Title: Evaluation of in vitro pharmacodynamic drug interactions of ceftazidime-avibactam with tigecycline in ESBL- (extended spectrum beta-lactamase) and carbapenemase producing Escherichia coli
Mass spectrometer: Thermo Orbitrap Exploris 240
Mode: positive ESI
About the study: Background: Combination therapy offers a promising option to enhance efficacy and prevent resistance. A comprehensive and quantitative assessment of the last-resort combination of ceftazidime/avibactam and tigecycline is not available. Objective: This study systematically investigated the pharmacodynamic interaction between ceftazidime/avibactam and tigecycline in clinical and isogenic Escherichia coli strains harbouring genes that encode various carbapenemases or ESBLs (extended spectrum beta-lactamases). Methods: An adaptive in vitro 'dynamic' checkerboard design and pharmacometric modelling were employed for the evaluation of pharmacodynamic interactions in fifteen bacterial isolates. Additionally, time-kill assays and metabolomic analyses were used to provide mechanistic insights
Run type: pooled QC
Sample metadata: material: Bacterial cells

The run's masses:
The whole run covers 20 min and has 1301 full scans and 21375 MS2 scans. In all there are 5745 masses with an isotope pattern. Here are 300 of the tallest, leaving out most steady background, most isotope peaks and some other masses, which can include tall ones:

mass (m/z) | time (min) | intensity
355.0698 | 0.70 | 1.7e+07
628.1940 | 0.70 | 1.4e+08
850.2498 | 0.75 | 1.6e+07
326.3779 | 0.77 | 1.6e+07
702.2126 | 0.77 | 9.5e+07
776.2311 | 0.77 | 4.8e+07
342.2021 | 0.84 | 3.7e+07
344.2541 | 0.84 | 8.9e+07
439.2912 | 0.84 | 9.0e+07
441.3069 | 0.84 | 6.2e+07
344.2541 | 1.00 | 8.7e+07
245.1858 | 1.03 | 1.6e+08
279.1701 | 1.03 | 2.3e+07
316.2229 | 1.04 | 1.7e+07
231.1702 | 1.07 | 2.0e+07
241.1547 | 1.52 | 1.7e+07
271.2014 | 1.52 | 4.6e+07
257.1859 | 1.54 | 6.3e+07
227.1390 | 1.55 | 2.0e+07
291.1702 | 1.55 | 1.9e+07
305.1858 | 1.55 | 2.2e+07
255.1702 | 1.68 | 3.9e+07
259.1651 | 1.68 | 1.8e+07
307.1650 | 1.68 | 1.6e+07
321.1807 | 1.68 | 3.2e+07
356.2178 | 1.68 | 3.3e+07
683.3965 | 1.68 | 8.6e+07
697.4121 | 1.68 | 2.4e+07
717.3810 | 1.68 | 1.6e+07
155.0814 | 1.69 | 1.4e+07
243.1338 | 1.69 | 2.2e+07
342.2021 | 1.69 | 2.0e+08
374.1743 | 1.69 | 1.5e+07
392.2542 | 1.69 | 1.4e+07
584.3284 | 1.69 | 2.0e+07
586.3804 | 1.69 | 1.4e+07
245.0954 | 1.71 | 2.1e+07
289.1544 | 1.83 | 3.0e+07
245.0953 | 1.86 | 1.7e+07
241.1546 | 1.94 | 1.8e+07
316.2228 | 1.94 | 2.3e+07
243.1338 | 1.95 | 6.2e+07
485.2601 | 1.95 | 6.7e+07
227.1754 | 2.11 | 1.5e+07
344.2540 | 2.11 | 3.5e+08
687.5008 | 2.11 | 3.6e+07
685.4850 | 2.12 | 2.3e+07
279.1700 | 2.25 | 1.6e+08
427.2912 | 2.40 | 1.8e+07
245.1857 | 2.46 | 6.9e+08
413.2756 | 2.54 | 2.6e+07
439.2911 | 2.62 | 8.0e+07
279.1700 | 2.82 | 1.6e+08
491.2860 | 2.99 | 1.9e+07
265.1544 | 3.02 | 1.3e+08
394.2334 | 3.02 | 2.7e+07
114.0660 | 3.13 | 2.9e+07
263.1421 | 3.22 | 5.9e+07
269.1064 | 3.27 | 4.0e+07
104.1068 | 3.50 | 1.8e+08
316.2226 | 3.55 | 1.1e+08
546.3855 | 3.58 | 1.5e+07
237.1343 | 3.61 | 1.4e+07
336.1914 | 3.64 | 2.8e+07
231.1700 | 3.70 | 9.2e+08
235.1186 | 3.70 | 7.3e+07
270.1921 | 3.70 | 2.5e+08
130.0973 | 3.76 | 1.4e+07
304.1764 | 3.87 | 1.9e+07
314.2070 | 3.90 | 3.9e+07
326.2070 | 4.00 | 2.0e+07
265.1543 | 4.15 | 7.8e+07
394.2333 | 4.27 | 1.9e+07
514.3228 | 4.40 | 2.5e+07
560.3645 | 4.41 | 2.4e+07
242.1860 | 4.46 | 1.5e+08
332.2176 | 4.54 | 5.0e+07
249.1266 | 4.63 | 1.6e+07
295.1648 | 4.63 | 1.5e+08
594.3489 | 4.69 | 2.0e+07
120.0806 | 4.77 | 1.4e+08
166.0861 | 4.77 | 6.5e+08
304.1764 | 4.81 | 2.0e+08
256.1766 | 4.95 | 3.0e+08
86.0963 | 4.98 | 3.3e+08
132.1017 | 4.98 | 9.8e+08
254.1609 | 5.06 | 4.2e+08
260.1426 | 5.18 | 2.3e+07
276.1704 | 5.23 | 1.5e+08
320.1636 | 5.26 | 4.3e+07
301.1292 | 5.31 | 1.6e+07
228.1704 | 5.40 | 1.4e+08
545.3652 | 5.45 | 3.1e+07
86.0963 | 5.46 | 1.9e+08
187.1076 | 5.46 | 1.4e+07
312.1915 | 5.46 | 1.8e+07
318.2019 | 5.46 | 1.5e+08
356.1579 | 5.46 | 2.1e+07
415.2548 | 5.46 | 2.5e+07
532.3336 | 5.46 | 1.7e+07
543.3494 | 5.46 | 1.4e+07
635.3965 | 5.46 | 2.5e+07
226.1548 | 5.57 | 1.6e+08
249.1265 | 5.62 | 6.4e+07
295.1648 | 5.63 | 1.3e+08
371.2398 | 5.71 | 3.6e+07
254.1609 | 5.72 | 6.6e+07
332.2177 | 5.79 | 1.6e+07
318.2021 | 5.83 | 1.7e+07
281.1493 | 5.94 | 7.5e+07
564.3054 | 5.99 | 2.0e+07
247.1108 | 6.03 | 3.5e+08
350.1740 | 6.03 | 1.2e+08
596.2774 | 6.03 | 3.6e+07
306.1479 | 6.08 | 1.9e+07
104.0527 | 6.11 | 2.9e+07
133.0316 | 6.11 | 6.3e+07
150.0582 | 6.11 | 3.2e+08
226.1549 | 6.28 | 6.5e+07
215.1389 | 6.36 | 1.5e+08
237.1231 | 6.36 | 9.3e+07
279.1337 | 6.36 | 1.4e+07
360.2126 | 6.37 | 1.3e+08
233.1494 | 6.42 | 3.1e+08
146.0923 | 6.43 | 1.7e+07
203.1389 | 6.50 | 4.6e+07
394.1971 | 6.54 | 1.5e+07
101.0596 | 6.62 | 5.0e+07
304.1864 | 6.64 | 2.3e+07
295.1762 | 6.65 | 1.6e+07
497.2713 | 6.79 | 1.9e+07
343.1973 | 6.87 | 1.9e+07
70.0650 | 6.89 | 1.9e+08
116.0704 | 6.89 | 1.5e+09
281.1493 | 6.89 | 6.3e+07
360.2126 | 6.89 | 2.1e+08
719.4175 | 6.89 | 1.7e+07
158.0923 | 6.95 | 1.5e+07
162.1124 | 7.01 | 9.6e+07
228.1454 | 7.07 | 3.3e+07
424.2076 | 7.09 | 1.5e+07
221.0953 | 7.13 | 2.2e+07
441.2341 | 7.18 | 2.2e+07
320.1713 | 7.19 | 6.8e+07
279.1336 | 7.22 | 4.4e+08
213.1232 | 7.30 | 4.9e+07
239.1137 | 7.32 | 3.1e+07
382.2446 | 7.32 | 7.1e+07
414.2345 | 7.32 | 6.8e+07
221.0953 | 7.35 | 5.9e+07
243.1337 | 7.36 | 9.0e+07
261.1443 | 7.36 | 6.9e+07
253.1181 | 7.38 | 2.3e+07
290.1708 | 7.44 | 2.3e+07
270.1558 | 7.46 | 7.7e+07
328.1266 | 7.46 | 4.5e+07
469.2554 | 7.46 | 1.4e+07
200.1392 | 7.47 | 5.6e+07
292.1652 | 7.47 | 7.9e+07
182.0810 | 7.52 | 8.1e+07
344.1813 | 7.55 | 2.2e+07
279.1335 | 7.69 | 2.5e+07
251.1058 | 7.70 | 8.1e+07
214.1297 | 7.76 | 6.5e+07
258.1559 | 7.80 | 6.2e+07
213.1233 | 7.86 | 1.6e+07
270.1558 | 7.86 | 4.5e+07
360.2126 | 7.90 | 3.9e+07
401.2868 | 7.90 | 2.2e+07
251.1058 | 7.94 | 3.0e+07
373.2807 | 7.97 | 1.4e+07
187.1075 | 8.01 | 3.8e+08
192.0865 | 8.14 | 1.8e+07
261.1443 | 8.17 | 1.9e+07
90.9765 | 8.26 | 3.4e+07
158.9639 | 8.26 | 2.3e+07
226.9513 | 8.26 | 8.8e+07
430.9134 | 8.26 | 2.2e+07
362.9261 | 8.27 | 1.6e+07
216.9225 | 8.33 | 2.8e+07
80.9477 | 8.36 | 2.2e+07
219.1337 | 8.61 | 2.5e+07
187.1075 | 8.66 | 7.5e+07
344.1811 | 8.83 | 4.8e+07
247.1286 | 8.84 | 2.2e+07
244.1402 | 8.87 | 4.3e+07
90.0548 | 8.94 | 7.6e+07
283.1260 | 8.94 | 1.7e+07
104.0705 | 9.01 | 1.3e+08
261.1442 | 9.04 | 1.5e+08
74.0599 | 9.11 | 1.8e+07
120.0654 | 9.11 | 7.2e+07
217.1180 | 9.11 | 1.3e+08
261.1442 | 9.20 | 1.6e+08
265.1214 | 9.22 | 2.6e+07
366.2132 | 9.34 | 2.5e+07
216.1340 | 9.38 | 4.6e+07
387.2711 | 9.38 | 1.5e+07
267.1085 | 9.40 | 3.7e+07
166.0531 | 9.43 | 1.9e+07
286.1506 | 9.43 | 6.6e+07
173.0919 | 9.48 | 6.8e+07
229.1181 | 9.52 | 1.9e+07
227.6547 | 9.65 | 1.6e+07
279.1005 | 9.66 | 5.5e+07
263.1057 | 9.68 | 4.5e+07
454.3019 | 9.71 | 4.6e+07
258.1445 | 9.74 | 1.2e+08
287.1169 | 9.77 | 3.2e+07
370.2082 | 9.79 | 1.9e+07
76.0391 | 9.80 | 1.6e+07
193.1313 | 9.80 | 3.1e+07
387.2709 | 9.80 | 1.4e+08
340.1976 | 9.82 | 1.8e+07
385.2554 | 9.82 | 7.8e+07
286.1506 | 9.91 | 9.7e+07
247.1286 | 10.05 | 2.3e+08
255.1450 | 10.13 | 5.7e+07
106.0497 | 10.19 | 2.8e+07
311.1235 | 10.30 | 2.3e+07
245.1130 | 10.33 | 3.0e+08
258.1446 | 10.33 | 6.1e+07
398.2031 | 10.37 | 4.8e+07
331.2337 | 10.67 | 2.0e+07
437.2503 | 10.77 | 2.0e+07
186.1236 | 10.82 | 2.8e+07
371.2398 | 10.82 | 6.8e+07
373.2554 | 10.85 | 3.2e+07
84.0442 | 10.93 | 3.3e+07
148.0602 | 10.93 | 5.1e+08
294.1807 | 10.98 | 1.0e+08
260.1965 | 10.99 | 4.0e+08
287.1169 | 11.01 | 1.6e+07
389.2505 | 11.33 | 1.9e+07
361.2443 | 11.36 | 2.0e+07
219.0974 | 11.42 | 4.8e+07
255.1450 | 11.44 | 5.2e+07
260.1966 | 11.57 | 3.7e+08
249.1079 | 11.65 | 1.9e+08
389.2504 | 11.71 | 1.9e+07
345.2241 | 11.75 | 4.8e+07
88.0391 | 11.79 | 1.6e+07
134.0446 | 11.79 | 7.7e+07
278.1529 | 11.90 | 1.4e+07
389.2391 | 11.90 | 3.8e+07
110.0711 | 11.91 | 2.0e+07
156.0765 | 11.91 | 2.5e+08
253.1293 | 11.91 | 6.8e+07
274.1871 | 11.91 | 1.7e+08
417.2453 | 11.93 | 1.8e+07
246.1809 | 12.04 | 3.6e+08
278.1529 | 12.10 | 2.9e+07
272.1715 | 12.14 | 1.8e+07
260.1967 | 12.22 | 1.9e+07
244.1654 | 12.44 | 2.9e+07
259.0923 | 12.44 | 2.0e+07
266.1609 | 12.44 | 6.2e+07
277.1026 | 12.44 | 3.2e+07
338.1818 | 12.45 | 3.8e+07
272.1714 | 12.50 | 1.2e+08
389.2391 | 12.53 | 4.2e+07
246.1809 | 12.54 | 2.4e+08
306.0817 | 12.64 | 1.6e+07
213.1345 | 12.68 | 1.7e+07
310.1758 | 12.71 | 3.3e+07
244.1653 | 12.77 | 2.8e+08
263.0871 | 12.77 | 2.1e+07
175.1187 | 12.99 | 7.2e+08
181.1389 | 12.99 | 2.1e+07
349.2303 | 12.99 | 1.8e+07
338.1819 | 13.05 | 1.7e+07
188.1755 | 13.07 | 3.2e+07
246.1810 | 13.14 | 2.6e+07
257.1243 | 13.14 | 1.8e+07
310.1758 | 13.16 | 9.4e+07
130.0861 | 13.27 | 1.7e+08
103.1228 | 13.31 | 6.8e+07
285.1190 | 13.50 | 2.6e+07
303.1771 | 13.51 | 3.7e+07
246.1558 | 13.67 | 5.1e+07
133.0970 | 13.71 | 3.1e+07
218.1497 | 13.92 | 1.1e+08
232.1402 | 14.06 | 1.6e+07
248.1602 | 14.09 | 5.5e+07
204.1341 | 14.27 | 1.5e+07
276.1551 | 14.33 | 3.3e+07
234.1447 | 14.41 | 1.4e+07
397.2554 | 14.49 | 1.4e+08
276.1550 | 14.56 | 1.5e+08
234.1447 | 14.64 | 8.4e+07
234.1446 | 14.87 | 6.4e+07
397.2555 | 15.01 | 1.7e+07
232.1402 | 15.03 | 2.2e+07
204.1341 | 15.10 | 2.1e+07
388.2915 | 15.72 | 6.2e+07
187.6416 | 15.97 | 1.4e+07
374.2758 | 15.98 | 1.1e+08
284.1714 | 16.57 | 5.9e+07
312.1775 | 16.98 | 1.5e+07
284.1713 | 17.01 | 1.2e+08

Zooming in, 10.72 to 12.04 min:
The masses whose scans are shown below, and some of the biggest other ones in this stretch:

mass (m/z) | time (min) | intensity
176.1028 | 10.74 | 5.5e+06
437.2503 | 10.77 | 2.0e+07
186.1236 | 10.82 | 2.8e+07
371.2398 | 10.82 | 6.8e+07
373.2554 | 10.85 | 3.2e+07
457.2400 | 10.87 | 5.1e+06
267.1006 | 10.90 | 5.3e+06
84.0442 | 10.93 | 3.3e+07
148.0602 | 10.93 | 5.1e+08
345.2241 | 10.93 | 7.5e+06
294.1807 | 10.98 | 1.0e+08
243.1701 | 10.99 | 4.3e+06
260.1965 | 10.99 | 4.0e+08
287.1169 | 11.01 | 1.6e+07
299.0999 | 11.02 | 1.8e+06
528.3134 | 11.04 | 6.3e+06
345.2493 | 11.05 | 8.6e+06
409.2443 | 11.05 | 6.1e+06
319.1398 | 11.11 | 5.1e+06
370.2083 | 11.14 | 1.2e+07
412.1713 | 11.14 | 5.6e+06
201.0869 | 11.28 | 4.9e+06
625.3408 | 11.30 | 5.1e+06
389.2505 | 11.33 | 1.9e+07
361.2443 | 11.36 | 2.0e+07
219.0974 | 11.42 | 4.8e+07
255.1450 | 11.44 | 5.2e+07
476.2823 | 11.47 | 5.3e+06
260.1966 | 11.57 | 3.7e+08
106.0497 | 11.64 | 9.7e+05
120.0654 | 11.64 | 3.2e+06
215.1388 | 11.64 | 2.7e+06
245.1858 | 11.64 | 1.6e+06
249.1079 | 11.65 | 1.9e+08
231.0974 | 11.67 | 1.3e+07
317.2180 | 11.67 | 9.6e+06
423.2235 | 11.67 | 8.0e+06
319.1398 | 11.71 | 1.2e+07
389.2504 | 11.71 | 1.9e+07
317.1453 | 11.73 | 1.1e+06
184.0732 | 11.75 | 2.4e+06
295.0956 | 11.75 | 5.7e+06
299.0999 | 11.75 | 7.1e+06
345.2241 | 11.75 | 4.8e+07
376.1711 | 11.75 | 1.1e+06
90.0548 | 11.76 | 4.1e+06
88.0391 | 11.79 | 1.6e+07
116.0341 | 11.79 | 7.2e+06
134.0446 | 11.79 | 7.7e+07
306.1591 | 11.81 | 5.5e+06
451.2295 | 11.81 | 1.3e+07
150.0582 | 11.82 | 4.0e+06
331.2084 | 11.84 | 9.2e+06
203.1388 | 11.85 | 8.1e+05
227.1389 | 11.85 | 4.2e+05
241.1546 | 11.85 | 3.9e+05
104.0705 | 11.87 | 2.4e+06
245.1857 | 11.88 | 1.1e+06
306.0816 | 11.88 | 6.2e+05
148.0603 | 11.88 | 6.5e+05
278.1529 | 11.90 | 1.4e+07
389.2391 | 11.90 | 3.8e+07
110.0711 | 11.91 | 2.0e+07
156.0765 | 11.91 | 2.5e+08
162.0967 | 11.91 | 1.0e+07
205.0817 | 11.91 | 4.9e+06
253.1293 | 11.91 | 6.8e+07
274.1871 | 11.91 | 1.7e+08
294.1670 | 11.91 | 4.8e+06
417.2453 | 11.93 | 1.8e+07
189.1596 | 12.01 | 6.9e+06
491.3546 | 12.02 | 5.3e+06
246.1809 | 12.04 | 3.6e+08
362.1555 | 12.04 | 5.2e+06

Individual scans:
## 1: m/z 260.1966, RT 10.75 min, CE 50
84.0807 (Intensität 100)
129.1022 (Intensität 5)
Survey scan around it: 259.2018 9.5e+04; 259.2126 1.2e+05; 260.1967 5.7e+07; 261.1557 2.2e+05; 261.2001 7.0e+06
Level 2: H-Lys-Leu-OH | C12H25N3O3 | [M+H]+ | CC(C)CC(NC(=O)C(N)CCCCN)C(=O)O A positional isomer or stereoisomer could give the same spectrum. Belongs to Organic acids and derivatives > Carboxylic acids and derivatives.
Annotated peaks: 84.0807 C5H10N+; 129.1022 C6H13N2O+

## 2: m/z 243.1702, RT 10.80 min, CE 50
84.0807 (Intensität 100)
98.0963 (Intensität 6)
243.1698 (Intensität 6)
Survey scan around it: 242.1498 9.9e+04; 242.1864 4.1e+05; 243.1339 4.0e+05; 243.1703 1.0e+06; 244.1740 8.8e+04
Elutes with scan 1, and together they fit one molecule, C12H25N3O3, as [M+H]+ there and [M+H-NH3]+ here. So this ion is probably C12H23N2O3+.
Annotated peaks: 84.0807 C5H10N+; 98.0963 C6H12N+; 243.1698 C12H23N2O3+ precursor

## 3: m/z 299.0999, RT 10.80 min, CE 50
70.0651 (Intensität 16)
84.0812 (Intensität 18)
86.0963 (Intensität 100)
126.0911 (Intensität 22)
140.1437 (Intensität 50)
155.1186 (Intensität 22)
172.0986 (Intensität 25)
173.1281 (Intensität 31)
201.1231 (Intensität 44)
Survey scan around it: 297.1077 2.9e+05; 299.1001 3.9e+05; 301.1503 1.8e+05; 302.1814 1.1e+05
Likely formula C9H19N2O7P ([M+H]+, ion C9H20N2O7P+). (p = 0.95). Likely class: Carboxylic acids and derivatives.
Chance of each structure for C9H19N2O7P [M+H]+: CCC(C)C(NC(=O)C(N)COP(=O)(O)O)C(=O)O (in silico) 0.08; CC(C)CC(NC(=O)C(N)COP(=O)(O)O)C(=O)O (in silico) 0.04; other 0.88
Annotated peaks: 70.0651 C4H8N+; 84.0812 C5H10N+; 86.0963 C5H12N+; 126.0911 C7H12NO+; 140.1437 C9H18N+; 155.1186 C8H15N2O+; 173.1281 C8H17N2O2+; 201.1231 C9H17N2O3+ (loss of H3PO4)

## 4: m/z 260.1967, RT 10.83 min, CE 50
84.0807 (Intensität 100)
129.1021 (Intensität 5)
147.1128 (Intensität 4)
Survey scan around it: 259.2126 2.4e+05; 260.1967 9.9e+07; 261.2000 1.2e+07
H-Lys-Leu-OH, C12H25N3O3, [M+H]+, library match (level 2). SMILES CC(C)CC(NC(=O)C(N)CCCCN)C(=O)O A positional isomer or stereoisomer could give the same spectrum.
Annotated peaks: 84.0807 C5H10N+; 129.1021 C6H13N2O+; 147.1128 C6H15N2O2+

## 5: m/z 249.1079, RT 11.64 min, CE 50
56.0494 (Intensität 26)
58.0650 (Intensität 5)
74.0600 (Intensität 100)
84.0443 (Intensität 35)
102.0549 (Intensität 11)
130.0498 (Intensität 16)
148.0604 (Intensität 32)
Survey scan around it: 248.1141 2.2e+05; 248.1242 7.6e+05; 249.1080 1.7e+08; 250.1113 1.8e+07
Ion formula C9H17N2O6+; adduct and structure open. (p = 1.00). Likely class: Carboxylic acids and derivatives.
Annotated peaks: 56.0494 C3H6N+; 58.0650 C3H8N+; 74.0600 C3H8NO+; 84.0443 C4H6NO+; 102.0549 C4H8NO2+; 130.0498 C5H8NO3+; 148.0604 C5H10NO4+

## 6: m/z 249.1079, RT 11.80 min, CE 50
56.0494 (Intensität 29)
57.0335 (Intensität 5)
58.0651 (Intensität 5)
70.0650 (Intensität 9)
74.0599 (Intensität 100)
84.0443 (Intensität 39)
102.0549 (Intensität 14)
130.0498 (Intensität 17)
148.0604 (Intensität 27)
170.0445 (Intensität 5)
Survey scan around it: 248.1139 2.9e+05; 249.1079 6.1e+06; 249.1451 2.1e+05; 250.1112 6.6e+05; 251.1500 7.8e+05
[M+H]+ of C9H16N2O6; probably Thr-Glu, CC(O)C(N)C(=O)NC(CCC(=O)O)C(=O)O or a near isomer. (p = 0.72). Likely class: Carboxylic acids and derivatives.
Annotated peaks: 56.0494 C3H6N+; 57.0335 C3H5O+; 58.0651 C3H8N+; 70.0650 C4H8N+; 74.0599 C3H8NO+; 84.0443 C4H6NO+; 102.0549 C4H8NO2+; 130.0498 C5H8NO3+; 148.0604 C5H10NO4+; 170.0445 C7H8NO4+

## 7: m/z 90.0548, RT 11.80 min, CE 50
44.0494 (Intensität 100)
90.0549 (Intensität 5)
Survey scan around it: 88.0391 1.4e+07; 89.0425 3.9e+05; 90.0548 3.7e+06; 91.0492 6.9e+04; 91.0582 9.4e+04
Tentatively Alanine, CC(N)C(=O)O (C3H7NO2, [M+H]+). (p = 0.51). Likely class: Carboxylic acids and derivatives.
Chance of each structure for C3H7NO2 [M+H]+: Alanine, CC(N)C(=O)O 0.51; Sarcosine, CNCC(=O)O 0.13; other 0.36
Annotated peaks: 44.0494 C2H6N+ (loss of CH2O2); 90.0549 C3H8NO2+ precursor

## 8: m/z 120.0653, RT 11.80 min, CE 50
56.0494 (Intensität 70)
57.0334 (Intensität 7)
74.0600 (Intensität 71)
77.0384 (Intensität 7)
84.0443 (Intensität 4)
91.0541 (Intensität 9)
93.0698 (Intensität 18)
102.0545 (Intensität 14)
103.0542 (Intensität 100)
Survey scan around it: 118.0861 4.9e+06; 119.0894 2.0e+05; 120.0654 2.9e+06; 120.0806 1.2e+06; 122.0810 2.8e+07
Likely formula C4H9NO3 ([M+H]+, ion C4H10NO3+). (p = 0.98). Likely class: Carboxylic acids and derivatives.
Chance of each structure for C4H9NO3 [M+H]+: threonine, CC(O)C(N)C(=O)O 0.30; O=C(O)CNCCO 0.07; other 0.63
Annotated peaks: 56.0494 C3H6N+ (loss of CH2O2 + H2O); 57.0334 C3H5O+ (loss of CH5NO2); 74.0600 C3H8NO+ (loss of CH2O2); 84.0443 C4H6NO+ (loss of 2 H2O); 102.0545 C4H8NO2+ (loss of H2O)

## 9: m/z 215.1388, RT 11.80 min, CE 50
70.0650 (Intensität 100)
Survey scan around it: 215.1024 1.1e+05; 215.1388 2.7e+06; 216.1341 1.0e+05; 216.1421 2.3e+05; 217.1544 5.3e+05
[M+H]+ of C10H18N2O3; probably H-Pro-Val-OH, CC(C)C(NC(=O)C1CCCN1)C(=O)O or a near isomer. (p = 0.78). Likely class: Carboxylic acids and derivatives.
Annotated peaks: 70.0650 C4H8N+

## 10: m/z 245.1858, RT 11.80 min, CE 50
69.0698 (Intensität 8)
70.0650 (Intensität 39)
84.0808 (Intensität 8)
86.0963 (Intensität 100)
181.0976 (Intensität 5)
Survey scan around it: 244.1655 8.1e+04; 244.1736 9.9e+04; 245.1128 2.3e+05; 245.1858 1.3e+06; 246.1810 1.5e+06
[M+H]+ of C12H24N2O3; a weak lead is H-Leu-Ile-OH, CCC(C)C(NC(=O)C(N)CC(C)C)C(=O)O or something close to it. (p = 0.58). Likely class: Carboxylic acids and derivatives.
Annotated peaks: 69.0698 C5H9+; 70.0650 C4H8N+; 84.0808 C5H10N+; 86.0963 C5H12N+

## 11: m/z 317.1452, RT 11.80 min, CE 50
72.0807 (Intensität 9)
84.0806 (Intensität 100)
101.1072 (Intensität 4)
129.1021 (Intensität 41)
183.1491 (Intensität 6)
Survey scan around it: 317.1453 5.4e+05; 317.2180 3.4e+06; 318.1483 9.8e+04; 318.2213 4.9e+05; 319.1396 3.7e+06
Candidate ion formulas, none certain: C12H21N4O6+ 0.83. The first would be C12H20N4O6 as [M+H]+. Under C12H21N4O6+: peaks explained: 183.1491 C10H19N2O+, 129.1021 C6H13N2O+, 101.1072 C5H13N2+, 84.0806 C5H10N+, 72.0807 C4H10N+. The spectrum may be mixed.

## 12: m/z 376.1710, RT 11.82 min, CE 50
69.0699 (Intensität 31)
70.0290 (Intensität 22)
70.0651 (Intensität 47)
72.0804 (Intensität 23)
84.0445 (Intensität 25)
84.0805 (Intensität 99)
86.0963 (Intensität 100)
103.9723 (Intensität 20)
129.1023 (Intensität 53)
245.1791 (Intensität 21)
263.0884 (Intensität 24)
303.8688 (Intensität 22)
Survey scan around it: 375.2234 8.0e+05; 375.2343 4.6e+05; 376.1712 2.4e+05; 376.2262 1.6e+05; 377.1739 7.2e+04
[M+H]+ of C15H25N3O8; a weak lead is Asp-Leu-Glu, CC(C)CC(NC(=O)C(N)CC(=O)O)C(=O)NC(CCC(=O)O)C(=O)O or something close to it. (p = 0.52).
Annotated peaks: 69.0699 C5H9+; 70.0290 C3H4NO+; 70.0651 C4H8N+; 72.0804 C4H10N+; 84.0445 C4H6NO+; 84.0805 C5H10N+; 86.0963 C5H12N+; 129.1023 C6H13N2O+

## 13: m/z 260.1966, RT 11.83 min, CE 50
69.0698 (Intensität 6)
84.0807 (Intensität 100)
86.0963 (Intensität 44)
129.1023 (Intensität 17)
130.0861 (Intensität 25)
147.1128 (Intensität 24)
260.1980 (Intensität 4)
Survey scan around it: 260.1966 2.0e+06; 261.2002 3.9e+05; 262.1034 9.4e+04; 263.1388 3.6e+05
[M+H]+ of C12H25N3O3; a weak lead is H-Lys-Leu-OH, CC(C)CC(NC(=O)C(N)CCCCN)C(=O)O or something close to it. (p = 0.56). Likely class: Carboxylic acids and derivatives.
Annotated peaks: 69.0698 C5H9+; 84.0807 C5H10N+; 86.0963 C5H12N+; 129.1023 C6H13N2O+; 130.0861 C6H12NO2+; 147.1128 C6H15N2O2+; 260.1980 C12H26N3O3+ precursor

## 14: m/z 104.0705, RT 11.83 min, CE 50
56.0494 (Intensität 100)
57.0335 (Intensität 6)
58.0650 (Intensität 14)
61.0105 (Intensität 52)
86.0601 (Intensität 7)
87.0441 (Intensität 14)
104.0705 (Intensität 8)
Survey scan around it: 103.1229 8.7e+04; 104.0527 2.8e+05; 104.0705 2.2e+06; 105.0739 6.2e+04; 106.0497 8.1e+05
Likely formula C4H9NO2 ([M+H]+, ion C4H10NO2+). (p = 0.86).
Chance of each structure for C4H9NO2 [M+H]+: (3-aminooxetan-3-yl)methanol, NC1(CO)COC1 0.11; other 0.89
Annotated peaks: 56.0494 C3H6N+ (loss of CH4O2); 57.0335 C3H5O+ (loss of CH5NO); 58.0650 C3H8N+ (loss of CH2O2); 86.0601 C4H8NO+ (loss of H2O); 87.0441 C4H7O2+ (loss of NH3); 104.0705 C4H10NO2+ precursor

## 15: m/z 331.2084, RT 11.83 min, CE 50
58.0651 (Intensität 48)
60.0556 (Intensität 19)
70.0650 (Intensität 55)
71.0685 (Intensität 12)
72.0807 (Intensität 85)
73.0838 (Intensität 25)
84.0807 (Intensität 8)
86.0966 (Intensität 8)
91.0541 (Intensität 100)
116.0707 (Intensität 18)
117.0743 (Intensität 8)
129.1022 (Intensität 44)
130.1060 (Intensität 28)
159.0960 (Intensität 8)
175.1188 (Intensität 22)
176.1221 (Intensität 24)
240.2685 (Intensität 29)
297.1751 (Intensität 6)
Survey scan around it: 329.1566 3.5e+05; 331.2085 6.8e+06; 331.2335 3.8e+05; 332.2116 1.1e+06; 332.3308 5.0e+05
Likely formula C13H26N6O4 ([M+H]+, ion C13H27N6O4+). (p = 0.75).
Annotated peaks: 58.0651 C3H8N+; 70.0650 C4H8N+; 72.0807 C4H10N+; 84.0807 C5H10N+; 86.0966 C5H12N+; 91.0541 C7H7+; 116.0707 C5H10NO2+; 129.1022 C6H13N2O+; 175.1188 C6H15N4O2+

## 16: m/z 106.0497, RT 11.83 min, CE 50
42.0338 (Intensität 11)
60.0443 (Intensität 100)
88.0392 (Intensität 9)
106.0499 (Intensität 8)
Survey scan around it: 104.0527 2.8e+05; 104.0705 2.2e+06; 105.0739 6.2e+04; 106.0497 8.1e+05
[M+H]+ of C3H7NO3, probably SERINE, NC(CO)C(=O)O. (p = 0.72).
Chance of each structure for C3H7NO3 [M+H]+: SERINE, NC(CO)C(=O)O 0.72; other 0.28
Annotated peaks: 42.0338 C2H4N+ (loss of CH2O2 + H2O); 60.0443 C2H6NO+ (loss of CH2O2); 88.0392 C3H6NO2+ (loss of H2O); 106.0499 C3H8NO3+ precursor

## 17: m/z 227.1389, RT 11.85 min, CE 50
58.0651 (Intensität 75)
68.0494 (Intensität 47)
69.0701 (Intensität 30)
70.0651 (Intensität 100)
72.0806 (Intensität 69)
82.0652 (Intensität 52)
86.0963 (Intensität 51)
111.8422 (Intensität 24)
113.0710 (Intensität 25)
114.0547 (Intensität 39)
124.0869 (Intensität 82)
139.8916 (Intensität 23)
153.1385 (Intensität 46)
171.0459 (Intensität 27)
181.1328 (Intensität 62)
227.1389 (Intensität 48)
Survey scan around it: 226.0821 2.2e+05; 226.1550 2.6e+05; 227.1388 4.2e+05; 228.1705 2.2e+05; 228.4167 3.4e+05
Likely formula C11H18N2O3 ([M+H]+, ion C11H19N2O3+). (p = 0.94). Likely class: Carboxylic acids and derivatives.
Chance of each structure for C11H18N2O3 [M+H]+: cyclo(L-Leu-L-4-Hyp), CC(C)CC1NC(=O)C2CC(O)CN2C1=O 0.12; CC(C)CC1NC(=O)C2C(O)CCN2C1=O 0.10; CCC(C)C1NC(=O)C2C(O)CCN2C1=O 0.07; CCC(C)C1NC(=O)C2CCC(O)N2C1=O 0.04; Staphyloamide A, CCC(C)C1NC(=O)C2(O)CCCN2C1=O 0.04; other 0.63
Annotated peaks: 58.0651 C3H8N+; 68.0494 C4H6N+; 69.0701 C5H9+; 70.0651 C4H8N+; 72.0806 C4H10N+; 82.0652 C5H8N+; 86.0963 C5H12N+; 113.0710 C5H9N2O+; 114.0547 C5H8NO2+; 153.1385 C9H17N2+ (loss of C2H2O3); 181.1328 C10H17N2O+ (loss of CH2O2); 227.1389 C11H19N2O3+ precursor

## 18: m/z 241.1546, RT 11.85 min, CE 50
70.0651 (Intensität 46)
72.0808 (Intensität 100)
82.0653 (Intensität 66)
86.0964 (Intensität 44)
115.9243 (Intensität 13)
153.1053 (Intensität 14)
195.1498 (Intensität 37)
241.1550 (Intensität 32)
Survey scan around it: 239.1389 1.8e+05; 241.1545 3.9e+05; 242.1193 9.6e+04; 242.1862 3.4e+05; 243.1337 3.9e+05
Ion formula C12H21N2O3+; adduct and structure open. (p = 1.00). Likely class: Carboxylic acids and derivatives.
Annotated peaks: 70.0651 C4H8N+; 72.0808 C4H10N+; 82.0653 C5H8N+; 86.0964 C5H12N+; 195.1498 C11H19N2O+ (loss of CH2O2); 241.1550 C12H21N2O3+ precursor

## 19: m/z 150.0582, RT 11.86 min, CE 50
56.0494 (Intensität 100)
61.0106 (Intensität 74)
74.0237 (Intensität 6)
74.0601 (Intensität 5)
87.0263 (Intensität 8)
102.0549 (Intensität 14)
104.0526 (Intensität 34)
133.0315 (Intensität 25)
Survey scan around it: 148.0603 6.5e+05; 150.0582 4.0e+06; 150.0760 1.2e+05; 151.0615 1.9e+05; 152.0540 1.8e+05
[M+H]+, C5H11NO2S, CSCCC(N)C(=O)O, Methionine [level 2]. (Organic acids and derivatives / Carboxylic acids and derivatives).
Annotated peaks: 56.0494 C3H6N+ (loss of C2H6O2S); 61.0106 C2H5S+ (loss of C3H7NO2); 74.0237 C2H4NO2+ (loss of C3H8S); 74.0601 C3H8NO+ (loss of C2H4OS); 87.0263 C4H7S+ (loss of CH5NO2); 102.0549 C4H8NO2+ (loss of CH4S); 104.0526 C4H10NS+ (loss of CH2O2); 133.0315 C5H9O2S+ (loss of NH3)

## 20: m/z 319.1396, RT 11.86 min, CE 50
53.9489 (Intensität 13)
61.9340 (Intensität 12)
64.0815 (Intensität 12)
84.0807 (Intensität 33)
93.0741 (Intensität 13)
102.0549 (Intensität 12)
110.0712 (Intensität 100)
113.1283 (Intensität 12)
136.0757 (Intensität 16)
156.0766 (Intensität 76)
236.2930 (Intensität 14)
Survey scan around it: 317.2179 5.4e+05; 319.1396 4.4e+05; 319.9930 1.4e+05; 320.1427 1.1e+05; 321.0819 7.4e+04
Likely formula C15H18N4O4 ([M+H]+, ion C15H19N4O4+). (p = 0.94). Likely class: Carboxylic acids and derivatives.
Chance of each structure for C15H18N4O4 [M+H]+: YH dipeptide, NC(Cc1ccc(O)cc1)C(=O)NC(Cc1cnc[nH]1)C(=O)O 0.48; histidyltyrosine, NC(Cc1cnc[nH]1)C(=O)NC(Cc1ccc(O)cc1)C(=O)O 0.10; other 0.42
Annotated peaks: 84.0807 C5H10N+; 102.0549 C4H8NO2+; 110.0712 C5H8N3+; 136.0757 C8H10NO+; 156.0766 C6H10N3O2+

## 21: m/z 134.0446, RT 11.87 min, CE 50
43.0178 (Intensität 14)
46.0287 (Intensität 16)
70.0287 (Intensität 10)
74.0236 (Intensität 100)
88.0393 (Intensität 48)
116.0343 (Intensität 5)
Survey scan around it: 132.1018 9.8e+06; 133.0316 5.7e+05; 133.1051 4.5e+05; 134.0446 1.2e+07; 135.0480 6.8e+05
[M+H]+ of Aspartic acid (C4H7NO4); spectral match. NC(CC(=O)O)C(=O)O.
Annotated peaks: 43.0178 C2H3O+ (loss of C2H5NO3); 46.0287 CH4NO+ (loss of C3H4O3); 70.0287 C3H4NO+ (loss of CH2O2 + H2O); 74.0236 C2H4NO2+ (loss of C2H4O2); 88.0393 C3H6NO2+ (loss of CH2O2); 116.0343 C4H6NO3+ (loss of H2O)

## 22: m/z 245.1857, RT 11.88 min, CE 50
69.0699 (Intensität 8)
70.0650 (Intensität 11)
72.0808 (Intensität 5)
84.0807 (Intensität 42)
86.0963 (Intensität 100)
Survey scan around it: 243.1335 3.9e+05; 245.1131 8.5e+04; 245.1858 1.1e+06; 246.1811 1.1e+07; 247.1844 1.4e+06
Tentative: H-Leu-Ile-OH (C12H24N2O3, [M+H]+), CCC(C)C(NC(=O)C(N)CC(C)C)C(=O)O, or a close isomer. The isomer Leucylleucine (CC(C)CC(N)C(=O)NC(CC(C)C)C(=O)O) fits about as well.
Annotated peaks: 69.0699 C5H9+; 70.0650 C4H8N+; 72.0808 C4H10N+; 84.0807 C5H10N+; 86.0963 C5H12N+

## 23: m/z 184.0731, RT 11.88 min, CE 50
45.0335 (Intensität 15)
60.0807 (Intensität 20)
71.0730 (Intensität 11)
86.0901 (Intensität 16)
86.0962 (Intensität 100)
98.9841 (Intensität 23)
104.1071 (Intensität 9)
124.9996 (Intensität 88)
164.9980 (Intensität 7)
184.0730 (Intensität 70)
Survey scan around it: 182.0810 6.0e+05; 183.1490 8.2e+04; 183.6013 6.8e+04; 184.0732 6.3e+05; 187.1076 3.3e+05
Ion formula C5H15NO4P+; adduct and structure open. (p = 1.00).
Annotated peaks: 45.0335 C2H5O+; 60.0807 C3H10N+; 86.0962 C5H12N+ (loss of H3PO4); 98.9841 H4O4P+ (loss of C5H11N); 104.1071 C5H14NO+ (loss of HPO3); 124.9996 C2H6O4P+ (loss of C3H9N); 184.0730 C5H15NO4P+ precursor

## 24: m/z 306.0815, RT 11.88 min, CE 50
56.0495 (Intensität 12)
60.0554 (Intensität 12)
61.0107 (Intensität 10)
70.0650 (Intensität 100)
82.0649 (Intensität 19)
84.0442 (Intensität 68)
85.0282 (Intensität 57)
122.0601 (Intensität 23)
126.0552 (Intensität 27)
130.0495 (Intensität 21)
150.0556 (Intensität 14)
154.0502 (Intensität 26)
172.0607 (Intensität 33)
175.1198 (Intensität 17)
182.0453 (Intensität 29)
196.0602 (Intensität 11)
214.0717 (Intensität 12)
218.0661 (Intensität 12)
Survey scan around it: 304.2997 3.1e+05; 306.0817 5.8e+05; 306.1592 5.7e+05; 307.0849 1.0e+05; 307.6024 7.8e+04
Likely formula C11H15NO9 ([M+H]+, ion C11H16NO9+). (p = 0.75).
Annotated peaks: 56.0495 C3H6N+; 70.0650 C4H8N+; 82.0649 C5H8N+; 84.0442 C4H6NO+; 85.0282 C4H5O2+; 122.0601 C7H8NO+; 126.0552 C6H8NO2+; 130.0495 C5H8NO3+; 150.0556 C8H8NO2+; 154.0502 C7H8NO3+; 172.0607 C7H10NO4+; 182.0453 C8H8NO4+; 196.0602 C9H10NO4+; 214.0717 C9H12NO5+ (loss of C2H4O4); 218.0661 C8H12NO6+ (loss of C3H4O3)

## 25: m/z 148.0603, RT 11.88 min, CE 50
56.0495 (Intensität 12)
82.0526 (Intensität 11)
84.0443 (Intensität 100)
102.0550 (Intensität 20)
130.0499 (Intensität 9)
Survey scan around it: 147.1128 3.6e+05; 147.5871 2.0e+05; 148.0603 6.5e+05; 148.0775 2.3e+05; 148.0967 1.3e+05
Ion formula C5H10NO4+; adduct and structure open. Possibly formed in the source. (p = 1.00).
Annotated peaks: 56.0495 C3H6N+ (loss of C2H4O4); 84.0443 C4H6NO+ (loss of CH2O2 + H2O); 102.0550 C4H8NO2+ (loss of CH2O2); 130.0499 C5H8NO3+ (loss of H2O)

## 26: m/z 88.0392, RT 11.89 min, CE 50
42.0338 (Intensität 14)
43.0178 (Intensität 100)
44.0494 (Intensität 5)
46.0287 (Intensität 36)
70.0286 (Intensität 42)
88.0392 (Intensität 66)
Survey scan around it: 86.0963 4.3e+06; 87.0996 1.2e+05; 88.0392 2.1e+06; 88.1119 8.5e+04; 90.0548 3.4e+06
Appears at about the same time as scan 21, whose fragments include this mass, so it may be a piece formed before the scan. Going by this scan only: Ion formula C3H6NO2+; adduct and structure open. Possibly formed in the source. (p = 0.99).
Annotated peaks: 42.0338 C2H4N+ (loss of CH2O2); 43.0178 C2H3O+ (loss of CH3NO); 44.0494 C2H6N+ (loss of CO2); 46.0287 CH4NO+ (loss of C2H2O); 70.0286 C3H4NO+ (loss of H2O); 88.0392 C3H6NO2+ precursor

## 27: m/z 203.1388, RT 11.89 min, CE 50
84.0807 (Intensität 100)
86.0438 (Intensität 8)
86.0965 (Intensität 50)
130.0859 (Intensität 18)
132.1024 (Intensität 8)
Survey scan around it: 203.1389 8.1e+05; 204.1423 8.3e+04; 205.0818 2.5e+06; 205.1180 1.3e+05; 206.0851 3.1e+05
Ion formula C9H19N2O3+; adduct and structure open. (p = 0.99).
Chance of each structure for C9H18N2O3 [M+H]+: Ala-Ile, CCC(C)C(NC(=O)C(C)N)C(=O)O 0.15; Ala-Leu, CC(C)CC(NC(=O)C(C)N)C(=O)O 0.05; H-Beta-Ala-Leu-OH, CC(C)CC(NC(=O)CCN)C(=O)O 0.04; other 0.76
Annotated peaks: 84.0807 C5H10N+; 86.0965 C5H12N+; 130.0859 C6H12NO2+ (loss of C3H7NO); 132.1024 C6H14NO2+ (loss of C3H5NO)

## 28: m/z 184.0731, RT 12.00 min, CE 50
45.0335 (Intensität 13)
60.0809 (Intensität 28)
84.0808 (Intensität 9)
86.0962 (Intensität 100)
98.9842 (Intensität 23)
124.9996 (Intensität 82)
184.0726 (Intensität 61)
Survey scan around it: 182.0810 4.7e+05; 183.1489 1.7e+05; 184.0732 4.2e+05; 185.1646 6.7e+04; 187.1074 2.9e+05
C5H15NO4P, seen as [M]+; assigned to Phosphocholine, C[N+](C)(C)CCOP(=O)([O-])O. (p = 0.96).
Chance of each structure for C5H14NO4P [M]+: Phosphocholine, C[N+](C)(C)CCOP(=O)([O-])O 0.96; other 0.04
Annotated peaks: 45.0335 C2H5O+; 60.0809 C3H10N+ protonated trimethylamine; 84.0808 C5H10N+; 86.0962 C5H12N+ (loss of H3PO4); 98.9842 H4O4P+ (loss of C5H11N); 124.9996 C2H6O4P+ (loss of C3H9N); 184.0726 C5H15NO4P+ precursor

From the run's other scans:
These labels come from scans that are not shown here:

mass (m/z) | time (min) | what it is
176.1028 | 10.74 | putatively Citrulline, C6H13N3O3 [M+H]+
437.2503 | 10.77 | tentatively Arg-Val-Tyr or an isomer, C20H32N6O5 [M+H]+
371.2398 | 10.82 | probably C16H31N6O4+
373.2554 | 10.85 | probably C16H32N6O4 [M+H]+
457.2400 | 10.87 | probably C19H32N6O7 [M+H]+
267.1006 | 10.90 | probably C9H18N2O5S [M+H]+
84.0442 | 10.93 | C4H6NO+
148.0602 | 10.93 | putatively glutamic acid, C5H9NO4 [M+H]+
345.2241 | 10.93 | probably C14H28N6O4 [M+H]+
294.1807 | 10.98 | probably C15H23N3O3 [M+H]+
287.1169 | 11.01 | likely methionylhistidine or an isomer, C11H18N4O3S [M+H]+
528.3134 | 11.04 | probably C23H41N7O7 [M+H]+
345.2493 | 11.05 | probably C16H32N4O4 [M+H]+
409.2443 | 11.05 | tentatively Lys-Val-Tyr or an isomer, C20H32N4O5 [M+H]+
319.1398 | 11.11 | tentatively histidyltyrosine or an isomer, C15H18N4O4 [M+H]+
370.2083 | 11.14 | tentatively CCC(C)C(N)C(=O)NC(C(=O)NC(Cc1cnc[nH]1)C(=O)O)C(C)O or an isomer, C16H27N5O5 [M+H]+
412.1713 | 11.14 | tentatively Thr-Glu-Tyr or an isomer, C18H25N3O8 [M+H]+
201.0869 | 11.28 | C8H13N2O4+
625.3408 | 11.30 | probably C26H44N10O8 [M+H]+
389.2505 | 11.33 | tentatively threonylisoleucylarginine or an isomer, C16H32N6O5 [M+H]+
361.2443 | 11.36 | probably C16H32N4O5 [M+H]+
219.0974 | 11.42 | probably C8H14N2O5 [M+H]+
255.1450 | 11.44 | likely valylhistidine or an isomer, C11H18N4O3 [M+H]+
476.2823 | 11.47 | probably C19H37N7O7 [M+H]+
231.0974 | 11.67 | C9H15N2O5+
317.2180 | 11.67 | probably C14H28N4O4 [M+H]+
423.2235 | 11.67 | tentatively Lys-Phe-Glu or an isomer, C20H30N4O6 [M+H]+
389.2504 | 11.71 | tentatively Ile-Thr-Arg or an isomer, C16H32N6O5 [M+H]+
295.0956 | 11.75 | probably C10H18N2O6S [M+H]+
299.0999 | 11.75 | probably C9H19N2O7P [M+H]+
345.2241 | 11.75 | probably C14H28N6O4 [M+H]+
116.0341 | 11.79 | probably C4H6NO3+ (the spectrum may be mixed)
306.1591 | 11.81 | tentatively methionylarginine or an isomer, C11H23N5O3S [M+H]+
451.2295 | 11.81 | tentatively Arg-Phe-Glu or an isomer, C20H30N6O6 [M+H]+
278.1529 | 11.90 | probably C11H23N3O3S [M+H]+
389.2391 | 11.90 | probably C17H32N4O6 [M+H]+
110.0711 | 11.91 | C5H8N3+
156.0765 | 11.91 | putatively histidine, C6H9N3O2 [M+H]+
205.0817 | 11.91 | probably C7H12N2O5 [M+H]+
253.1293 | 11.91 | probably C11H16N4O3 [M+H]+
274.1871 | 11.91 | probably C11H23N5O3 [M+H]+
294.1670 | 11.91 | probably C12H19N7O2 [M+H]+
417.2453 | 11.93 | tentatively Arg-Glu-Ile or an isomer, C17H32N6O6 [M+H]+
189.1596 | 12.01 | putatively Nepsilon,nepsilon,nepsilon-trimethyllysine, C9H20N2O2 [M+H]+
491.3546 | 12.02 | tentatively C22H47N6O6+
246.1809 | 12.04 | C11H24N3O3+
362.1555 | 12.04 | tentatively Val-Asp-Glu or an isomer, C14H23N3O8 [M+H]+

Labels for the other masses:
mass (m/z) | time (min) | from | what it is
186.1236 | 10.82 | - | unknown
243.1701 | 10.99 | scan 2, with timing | probably [M+H-NH3]+ of the molecule that gives 260.1965 (putatively H-Lys-Leu-OH or an isomer)
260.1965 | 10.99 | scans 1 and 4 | putatively H-Lys-Leu-OH or an isomer, C12H25N3O3 [M+H]+
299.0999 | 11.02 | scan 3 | probably C9H19N2O7P [M+H]+
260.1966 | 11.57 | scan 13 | tentatively H-Lys-Leu-OH or an isomer, C12H25N3O3 [M+H]+
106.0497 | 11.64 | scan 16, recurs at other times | likely SERINE, C3H7NO3 [M+H]+ (perhaps background, or a peak's tail)
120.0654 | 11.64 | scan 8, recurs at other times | probably C4H9NO3 [M+H]+ (perhaps background, or a peak's tail)
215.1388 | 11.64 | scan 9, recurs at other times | likely H-Pro-Val-OH or an isomer, C10H18N2O3 [M+H]+ (perhaps background, or a peak's tail)
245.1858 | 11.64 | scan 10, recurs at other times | tentatively H-Leu-Ile-OH or an isomer, C12H24N2O3 [M+H]+ (perhaps background, or a peak's tail)
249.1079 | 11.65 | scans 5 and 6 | likely Thr-Glu or an isomer, C9H16N2O6 [M+H]+
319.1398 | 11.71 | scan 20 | probably C15H18N4O4 [M+H]+
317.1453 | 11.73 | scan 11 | unknown
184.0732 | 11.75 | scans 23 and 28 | Phosphocholine, C5H15NO4P [M]+
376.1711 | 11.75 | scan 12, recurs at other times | tentatively Asp-Leu-Glu or an isomer, C15H25N3O8 [M+H]+ (perhaps background, or a peak's tail)
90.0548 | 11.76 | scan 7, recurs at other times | tentatively Alanine, C3H7NO2 [M+H]+ (perhaps background, or a peak's tail)
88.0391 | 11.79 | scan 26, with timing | C3H6NO2+, probably an in-source fragment of the molecule that gives 134.0446 (putatively Aspartic acid)
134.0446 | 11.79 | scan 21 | putatively Aspartic acid, C4H7NO4 [M+H]+
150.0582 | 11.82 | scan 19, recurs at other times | putatively Methionine, C5H11NO2S [M+H]+ (perhaps background, or a peak's tail)
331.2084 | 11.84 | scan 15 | probably C13H26N6O4 [M+H]+
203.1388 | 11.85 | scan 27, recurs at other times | C9H19N2O3+ (perhaps background, or a peak's tail)
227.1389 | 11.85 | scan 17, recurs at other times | probably C11H18N2O3 [M+H]+ (perhaps background, or a peak's tail)
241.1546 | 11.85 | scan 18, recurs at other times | C12H21N2O3+ (perhaps background, or a peak's tail)
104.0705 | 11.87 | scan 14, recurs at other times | probably C4H9NO2 [M+H]+ (perhaps background, or a peak's tail)
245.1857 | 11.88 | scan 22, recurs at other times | tentatively H-Leu-Ile-OH or an isomer, C12H24N2O3 [M+H]+ (perhaps background, or a peak's tail)
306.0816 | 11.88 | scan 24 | probably C11H15NO9 [M+H]+
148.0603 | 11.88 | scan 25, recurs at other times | C5H10NO4+ (perhaps background, or a peak's tail)
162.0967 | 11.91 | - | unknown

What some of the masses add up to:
- At 10.99 min, 2 masses probably come from one molecule, putatively H-Lys-Leu-OH or an isomer (C12H25N3O3): 260.1965 [M+H]+ and 243.1701 [M+H-NH3]+.
- At 11.79 min, 2 masses probably come from one molecule, putatively Aspartic acid (C4H7NO4): 134.0446 [M+H]+ and 88.0391 fragment.